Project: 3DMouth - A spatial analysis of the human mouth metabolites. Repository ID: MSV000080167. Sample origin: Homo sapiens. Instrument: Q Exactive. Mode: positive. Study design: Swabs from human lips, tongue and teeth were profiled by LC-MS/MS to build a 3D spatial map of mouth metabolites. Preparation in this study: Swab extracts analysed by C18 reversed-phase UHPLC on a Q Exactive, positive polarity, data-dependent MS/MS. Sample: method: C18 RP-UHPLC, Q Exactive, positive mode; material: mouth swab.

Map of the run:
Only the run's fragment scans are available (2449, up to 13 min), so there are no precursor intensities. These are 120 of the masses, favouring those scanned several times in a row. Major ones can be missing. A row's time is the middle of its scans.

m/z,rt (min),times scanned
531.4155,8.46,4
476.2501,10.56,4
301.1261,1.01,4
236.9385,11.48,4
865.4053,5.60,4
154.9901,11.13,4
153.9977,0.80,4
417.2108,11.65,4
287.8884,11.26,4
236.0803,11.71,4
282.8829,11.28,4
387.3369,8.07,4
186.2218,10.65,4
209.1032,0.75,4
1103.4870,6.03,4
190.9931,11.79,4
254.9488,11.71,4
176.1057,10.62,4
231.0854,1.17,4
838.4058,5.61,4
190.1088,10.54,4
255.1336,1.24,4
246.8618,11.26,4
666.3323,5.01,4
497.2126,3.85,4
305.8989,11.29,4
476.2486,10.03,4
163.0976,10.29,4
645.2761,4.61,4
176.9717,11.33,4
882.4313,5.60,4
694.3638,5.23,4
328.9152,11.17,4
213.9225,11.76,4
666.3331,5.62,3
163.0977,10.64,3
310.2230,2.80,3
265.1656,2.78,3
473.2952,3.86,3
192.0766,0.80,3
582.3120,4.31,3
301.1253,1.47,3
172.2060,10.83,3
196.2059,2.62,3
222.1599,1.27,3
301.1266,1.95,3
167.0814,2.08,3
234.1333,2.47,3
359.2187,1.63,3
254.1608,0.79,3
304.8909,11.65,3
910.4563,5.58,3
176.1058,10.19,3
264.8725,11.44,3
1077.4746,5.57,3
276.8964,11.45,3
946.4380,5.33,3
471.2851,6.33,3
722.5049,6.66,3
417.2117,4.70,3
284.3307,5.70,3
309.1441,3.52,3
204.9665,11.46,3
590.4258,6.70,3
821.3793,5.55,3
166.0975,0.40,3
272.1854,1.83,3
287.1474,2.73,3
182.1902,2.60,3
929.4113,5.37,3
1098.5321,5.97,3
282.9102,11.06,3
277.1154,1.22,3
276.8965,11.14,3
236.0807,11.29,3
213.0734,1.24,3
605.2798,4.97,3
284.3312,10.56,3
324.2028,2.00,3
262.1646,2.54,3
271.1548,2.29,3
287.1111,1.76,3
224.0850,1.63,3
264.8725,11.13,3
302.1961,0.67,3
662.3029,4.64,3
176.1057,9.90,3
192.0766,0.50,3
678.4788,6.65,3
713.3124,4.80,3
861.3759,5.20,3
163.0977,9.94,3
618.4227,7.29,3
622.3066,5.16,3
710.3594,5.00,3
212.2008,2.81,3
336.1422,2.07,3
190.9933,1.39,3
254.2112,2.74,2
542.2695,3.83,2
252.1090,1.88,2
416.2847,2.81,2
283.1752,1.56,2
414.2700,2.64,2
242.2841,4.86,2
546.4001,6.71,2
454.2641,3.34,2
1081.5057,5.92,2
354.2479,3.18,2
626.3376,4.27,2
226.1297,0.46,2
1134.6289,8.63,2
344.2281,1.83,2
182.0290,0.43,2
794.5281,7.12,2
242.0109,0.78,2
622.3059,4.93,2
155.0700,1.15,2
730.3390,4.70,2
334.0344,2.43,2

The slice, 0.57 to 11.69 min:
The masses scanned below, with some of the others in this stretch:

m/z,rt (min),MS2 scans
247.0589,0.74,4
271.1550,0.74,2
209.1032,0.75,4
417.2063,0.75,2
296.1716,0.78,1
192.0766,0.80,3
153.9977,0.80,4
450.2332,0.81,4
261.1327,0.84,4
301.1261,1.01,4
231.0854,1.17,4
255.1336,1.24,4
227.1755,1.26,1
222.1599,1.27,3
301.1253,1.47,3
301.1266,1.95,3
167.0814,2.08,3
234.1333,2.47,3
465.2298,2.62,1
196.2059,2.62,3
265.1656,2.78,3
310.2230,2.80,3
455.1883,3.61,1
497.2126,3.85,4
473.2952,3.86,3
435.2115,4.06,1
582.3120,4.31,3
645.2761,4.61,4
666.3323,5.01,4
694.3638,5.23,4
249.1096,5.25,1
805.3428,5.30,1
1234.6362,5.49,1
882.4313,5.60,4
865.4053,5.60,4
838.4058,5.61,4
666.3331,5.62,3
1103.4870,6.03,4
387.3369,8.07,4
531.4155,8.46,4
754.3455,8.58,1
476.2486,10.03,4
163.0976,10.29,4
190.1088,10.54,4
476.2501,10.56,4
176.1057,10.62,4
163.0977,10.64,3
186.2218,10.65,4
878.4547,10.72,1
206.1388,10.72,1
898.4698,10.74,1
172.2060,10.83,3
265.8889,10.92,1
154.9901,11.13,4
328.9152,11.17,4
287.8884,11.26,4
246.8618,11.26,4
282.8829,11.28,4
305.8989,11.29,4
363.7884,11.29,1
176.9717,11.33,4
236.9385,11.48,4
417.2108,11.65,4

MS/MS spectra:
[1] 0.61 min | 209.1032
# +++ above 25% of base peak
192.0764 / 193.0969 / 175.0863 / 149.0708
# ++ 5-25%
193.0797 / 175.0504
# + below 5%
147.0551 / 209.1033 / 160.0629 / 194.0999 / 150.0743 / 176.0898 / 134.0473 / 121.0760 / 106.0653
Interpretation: Likely formula C9H12N4O2 ([M+H]+, ion C9H13N4O2+). Some main peaks are unassigned, so the spectrum may be mixed.

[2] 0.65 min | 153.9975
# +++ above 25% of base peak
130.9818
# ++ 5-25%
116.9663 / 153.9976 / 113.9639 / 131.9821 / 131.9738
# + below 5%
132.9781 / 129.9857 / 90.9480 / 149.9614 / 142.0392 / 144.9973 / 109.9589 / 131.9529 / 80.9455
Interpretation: Likely inorganic or metal-containing ion.

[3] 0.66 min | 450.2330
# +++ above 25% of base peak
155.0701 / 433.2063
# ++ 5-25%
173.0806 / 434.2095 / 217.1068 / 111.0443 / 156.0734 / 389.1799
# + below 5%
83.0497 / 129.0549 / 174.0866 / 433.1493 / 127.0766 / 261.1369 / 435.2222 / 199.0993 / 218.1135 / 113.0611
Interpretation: [M+NH4]+ of C20H32O10, probably 1,4,7,14,17,20-hexaoxacyclohexacosane-8,13,21,26-tetrone, O=C1CCCCC(=O)OCCOCCOC(=O)CCCCC(=O)OCCOCCO1. Class: Carboxylic acids and derivatives.
Structure candidates for C20H32O10 [M+NH4]+, most likely first:
- 1,4,7,14,17,20-hexaoxacyclohexacosane-8,13,21,26-tetrone, O=C1CCCCC(=O)OCCOCCOC(=O)CCCCC(=O)OCCOCCO1: 0.74
- something else: 0.26

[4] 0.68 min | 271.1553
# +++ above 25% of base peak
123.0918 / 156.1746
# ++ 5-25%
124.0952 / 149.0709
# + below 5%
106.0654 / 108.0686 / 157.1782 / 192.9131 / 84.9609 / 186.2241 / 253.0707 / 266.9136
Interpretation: Best ion formula, uncertain: C15H19N4O+.
Structure candidates for C15H18N4O [M+H]+, most likely first:
- 1,3-bis(5-amino-2-methylphenyl)urea, Cc1ccc(N)cc1NC(=O)Nc1cc(N)ccc1C: 0.45
- 1,3-bis(3-amino-4-methylphenyl)urea, Cc1ccc(NC(=O)Nc2ccc(C)c(N)c2)cc1N: 0.05
- 1,3-bis(3-amino-2-methylphenyl)urea, Cc1c(N)cccc1NC(=O)Nc1cccc(N)c1C: 0.03
- something else: 0.47

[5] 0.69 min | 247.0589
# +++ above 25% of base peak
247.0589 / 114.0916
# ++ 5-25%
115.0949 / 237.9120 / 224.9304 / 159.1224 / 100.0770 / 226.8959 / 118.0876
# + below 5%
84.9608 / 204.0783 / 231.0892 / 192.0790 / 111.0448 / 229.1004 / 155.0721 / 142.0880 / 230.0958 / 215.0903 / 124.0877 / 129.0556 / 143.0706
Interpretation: Comes out with scan 1, and together they fit one molecule, C9H12N4O2, as [M+H]+ there and [M+K]+ here. Without that clue: Fragments with one fitting formula: 118.0876 C5H12NO2+, 100.0770 C5H10NO+.

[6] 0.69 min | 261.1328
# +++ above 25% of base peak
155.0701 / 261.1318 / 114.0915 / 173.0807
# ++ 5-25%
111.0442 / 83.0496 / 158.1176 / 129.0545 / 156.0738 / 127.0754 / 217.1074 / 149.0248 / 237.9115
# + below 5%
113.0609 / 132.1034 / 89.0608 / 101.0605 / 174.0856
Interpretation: Reads as magnesium adduct ion (MgC12H19N3O2+).

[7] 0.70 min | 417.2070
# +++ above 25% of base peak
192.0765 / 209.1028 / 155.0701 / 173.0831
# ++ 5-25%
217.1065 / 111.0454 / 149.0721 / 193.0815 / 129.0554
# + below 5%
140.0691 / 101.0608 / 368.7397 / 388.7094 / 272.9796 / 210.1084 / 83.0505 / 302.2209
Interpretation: Formula candidates: C19H33N2O6S+, score 0.12. Fragments with one fitting formula: 111.0454 C6H7O2+.

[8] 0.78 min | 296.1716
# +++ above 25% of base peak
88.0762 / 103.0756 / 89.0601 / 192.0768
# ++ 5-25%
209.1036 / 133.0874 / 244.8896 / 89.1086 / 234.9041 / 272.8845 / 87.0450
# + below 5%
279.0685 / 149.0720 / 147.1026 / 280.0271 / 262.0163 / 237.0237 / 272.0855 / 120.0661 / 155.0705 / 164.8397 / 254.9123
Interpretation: Best ion formula, uncertain: C12H26NO7+. The call may need more than this one scan.

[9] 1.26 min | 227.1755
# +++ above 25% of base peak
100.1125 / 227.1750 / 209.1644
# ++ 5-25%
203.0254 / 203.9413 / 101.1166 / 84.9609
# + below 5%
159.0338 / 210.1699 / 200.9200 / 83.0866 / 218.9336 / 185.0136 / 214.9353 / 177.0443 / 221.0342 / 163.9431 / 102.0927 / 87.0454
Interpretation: Best ion formula, uncertain: C12H23N2O2+. A better scan would help confirm this.
Structure candidates for C6H11NO [2M+H]+, most likely first:
- N-Formylpiperidine, O=CN1CCCCC1: 0.10
- 1-Ethyl-2-pyrrolidinone, CCN1CCCC1=O: 0.04
- 1-Methyl-4-piperidone, CN1CCC(=O)CC1: 0.04
- something else: 0.82

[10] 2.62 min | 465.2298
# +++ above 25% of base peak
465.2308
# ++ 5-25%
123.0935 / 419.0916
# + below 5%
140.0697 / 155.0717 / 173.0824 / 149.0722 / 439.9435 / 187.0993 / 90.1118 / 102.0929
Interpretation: The ion is C19H38NaO11+. This ion alone may not settle the call.

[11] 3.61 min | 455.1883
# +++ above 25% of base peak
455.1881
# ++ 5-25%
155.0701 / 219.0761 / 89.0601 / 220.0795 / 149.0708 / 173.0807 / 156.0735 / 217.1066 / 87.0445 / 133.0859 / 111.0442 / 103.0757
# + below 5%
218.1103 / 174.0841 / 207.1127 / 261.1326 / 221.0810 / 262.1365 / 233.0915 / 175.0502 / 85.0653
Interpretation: Tentatively Lactone G (AA-DEG), O=C1CCCCC(=O)OCCOCCO1 (C10H16O5, [2M+Na]+). This ion alone may not settle the call.

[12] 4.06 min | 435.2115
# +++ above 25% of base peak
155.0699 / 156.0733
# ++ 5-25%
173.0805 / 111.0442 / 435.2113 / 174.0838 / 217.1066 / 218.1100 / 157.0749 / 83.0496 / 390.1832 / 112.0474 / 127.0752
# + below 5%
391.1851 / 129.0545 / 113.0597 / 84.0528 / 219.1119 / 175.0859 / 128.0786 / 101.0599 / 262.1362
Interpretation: Best ion formula, uncertain: C20H33O10+. The selected precursor is its M+2 isotope peak.

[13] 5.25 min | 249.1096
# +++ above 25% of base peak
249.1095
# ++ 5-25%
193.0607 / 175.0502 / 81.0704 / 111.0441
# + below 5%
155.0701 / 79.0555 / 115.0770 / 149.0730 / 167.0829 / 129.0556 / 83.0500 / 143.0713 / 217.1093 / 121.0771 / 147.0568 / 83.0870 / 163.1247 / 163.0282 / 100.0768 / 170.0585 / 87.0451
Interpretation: Likely formula C12H18O4 ([M+Na]+, ion C12H18NaO4+).

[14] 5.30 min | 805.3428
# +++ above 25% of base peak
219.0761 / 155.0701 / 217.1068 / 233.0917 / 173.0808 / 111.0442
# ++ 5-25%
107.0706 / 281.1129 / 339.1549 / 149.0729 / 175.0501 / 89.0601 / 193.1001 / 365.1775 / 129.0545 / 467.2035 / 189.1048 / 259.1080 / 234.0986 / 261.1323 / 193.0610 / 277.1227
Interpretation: Fragments with one fitting formula: 107.0706 C4H11O3+, 89.0601 C4H9O2+. Commonly read as 89.0601 (polyethylene glycol unit), though other structures fit.

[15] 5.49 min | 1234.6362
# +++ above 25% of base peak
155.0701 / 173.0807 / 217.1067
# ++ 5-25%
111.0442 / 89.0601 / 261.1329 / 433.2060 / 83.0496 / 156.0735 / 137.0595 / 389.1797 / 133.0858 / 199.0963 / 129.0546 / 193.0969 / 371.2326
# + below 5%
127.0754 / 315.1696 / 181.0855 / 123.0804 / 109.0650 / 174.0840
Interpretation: Best ion formula, uncertain: C56H100NO28+. This ion alone may not settle the call.

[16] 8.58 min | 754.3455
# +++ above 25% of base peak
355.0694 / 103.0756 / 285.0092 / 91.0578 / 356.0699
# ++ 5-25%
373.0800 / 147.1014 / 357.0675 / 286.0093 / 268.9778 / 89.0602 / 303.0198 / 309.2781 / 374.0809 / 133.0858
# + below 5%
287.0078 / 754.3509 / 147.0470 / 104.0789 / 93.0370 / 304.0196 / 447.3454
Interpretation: Formula candidates: C41H56NO8S2+, score 0.11. Fragments with one fitting formula: 89.0602 C4H9O2+.

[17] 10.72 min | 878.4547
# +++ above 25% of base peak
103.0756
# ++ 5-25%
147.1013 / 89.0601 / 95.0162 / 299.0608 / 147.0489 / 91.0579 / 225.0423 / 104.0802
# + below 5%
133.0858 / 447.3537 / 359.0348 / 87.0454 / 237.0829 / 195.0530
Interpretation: Best ion formula, uncertain: C38H72NO21+.

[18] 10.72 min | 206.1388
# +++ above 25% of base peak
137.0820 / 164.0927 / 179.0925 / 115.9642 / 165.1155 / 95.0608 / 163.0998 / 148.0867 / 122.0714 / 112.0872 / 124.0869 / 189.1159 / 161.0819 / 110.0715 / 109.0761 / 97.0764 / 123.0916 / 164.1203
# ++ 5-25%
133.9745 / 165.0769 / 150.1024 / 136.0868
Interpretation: Best ion formula, uncertain: C10H16N5+.

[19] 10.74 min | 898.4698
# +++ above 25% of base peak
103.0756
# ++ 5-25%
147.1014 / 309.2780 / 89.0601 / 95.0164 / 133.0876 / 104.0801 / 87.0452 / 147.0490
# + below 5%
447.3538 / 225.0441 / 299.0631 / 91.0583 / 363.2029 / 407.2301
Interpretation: Fragments with one fitting formula: 89.0601 C4H9O2+, 87.0452 C4H7O2+.

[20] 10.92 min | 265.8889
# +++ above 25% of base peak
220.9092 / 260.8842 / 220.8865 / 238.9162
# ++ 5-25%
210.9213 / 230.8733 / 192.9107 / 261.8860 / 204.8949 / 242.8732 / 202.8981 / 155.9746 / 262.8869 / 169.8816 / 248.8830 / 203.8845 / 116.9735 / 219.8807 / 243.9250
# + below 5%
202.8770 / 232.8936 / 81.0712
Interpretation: Likely inorganic or metal-containing ion.

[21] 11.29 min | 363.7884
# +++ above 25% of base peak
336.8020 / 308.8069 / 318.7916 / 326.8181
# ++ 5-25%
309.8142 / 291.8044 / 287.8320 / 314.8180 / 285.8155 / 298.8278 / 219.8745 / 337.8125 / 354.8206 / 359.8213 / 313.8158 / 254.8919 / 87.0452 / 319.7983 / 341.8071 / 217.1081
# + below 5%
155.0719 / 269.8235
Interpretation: Likely inorganic or metal-containing ion.

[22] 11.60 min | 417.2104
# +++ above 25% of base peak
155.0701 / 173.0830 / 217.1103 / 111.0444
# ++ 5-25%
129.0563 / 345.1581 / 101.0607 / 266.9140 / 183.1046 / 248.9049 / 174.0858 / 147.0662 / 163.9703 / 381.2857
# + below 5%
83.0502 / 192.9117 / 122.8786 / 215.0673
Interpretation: Likely formula C20H32O9 ([M+H]+, ion C20H33O9+).
Structure candidates for C20H32O9 [M+H]+, most likely first:
- O=C1CCCCC(=O)OCCOCCOC(=O)CCCCC(=O)OCCCCO1 (in silico): 0.12
- CC1CCOC(=O)CCCCC(=O)OCCOCCOC(=O)CCCCC(=O)O1 (in silico): 0.03
- something else: 0.85

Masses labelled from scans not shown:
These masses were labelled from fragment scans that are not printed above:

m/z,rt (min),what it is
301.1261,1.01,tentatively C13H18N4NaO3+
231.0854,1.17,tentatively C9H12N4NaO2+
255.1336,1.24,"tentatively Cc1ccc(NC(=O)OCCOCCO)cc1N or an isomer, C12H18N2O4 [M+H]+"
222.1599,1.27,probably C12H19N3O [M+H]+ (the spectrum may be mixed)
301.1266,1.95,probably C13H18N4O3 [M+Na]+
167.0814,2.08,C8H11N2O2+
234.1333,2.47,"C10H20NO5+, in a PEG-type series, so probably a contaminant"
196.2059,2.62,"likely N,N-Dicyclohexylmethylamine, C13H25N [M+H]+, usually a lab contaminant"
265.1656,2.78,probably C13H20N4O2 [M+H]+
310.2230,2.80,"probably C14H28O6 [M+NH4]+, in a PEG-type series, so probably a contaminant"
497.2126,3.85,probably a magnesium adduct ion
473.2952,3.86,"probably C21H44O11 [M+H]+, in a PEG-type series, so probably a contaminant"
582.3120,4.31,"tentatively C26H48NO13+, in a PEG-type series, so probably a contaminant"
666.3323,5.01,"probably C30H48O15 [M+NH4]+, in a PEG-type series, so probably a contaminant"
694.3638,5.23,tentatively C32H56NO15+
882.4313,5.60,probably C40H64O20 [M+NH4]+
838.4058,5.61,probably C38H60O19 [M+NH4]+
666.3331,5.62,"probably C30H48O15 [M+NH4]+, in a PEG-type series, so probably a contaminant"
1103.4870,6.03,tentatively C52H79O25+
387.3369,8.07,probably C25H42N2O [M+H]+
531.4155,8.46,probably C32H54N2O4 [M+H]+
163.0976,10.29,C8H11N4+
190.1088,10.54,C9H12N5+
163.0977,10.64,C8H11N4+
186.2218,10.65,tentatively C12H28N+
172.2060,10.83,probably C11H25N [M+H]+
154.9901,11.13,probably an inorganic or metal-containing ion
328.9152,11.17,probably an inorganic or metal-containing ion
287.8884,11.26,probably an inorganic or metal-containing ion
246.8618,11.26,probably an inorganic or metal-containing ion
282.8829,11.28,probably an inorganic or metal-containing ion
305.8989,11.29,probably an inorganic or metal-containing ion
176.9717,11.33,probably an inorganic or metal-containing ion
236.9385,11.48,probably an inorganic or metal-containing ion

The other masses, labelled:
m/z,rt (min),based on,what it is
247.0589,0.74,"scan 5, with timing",probably [M+K]+ of the molecule that gives 209.1032 (C9H12N4O2)
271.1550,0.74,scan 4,tentatively C15H19N4O+
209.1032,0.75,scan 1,probably C9H12N4O2 [M+H]+ (the spectrum may be mixed)
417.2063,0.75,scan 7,unknown
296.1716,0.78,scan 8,tentatively C12H26NO7+
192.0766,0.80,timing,probably [M+H-NH3]+ of the molecule that gives 209.1032 (C9H12N4O2)
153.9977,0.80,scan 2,probably an inorganic or metal-containing ion
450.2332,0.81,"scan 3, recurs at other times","likely 1,4,7,14,17,20-hexaoxacyclohexacosane-8,13,21,26-tetrone, C20H32O10 [M+NH4]+, usually a lab contaminant (perhaps background, or a peak's tail)"
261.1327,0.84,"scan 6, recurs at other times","probably a magnesium adduct ion (perhaps background, or a peak's tail)"
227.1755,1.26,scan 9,tentatively C12H23N2O2+
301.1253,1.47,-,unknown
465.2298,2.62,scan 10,probably C19H38NaO11+
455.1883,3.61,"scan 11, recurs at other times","tentatively Lactone G (AA-DEG), C10H16O5 [2M+Na]+, usually a lab contaminant (perhaps background, or a peak's tail)"
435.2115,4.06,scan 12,perhaps an isotope peak of C20H33O10+
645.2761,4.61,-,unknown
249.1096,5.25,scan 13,probably C12H18O4 [M+Na]+
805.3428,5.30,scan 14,unknown
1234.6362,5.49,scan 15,"tentatively C56H100NO28+, in a PEG-type series, so probably a contaminant"
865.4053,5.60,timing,probably [M+H]+ of the molecule that gives 882.4313 (C40H64O20)
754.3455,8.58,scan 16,unknown
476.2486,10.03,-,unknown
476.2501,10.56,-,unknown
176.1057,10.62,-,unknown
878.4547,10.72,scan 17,tentatively C38H72NO21+
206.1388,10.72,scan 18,tentatively C10H16N5+
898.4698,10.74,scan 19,unknown
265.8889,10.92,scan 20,probably an inorganic or metal-containing ion
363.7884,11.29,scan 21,probably an inorganic or metal-containing ion
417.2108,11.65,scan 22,probably C20H32O9 [M+H]+

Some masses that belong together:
- At 0.75 min, 3 masses probably come from one molecule, C9H12N4O2: 209.1032 [M+H]+, 247.0589 [M+K]+ and 192.0766 [M+H-NH3]+.
- At 5.60 min, 2 masses probably come from one molecule, C40H64O20: 882.4313 [M+NH4]+ and 865.4053 [M+H]+.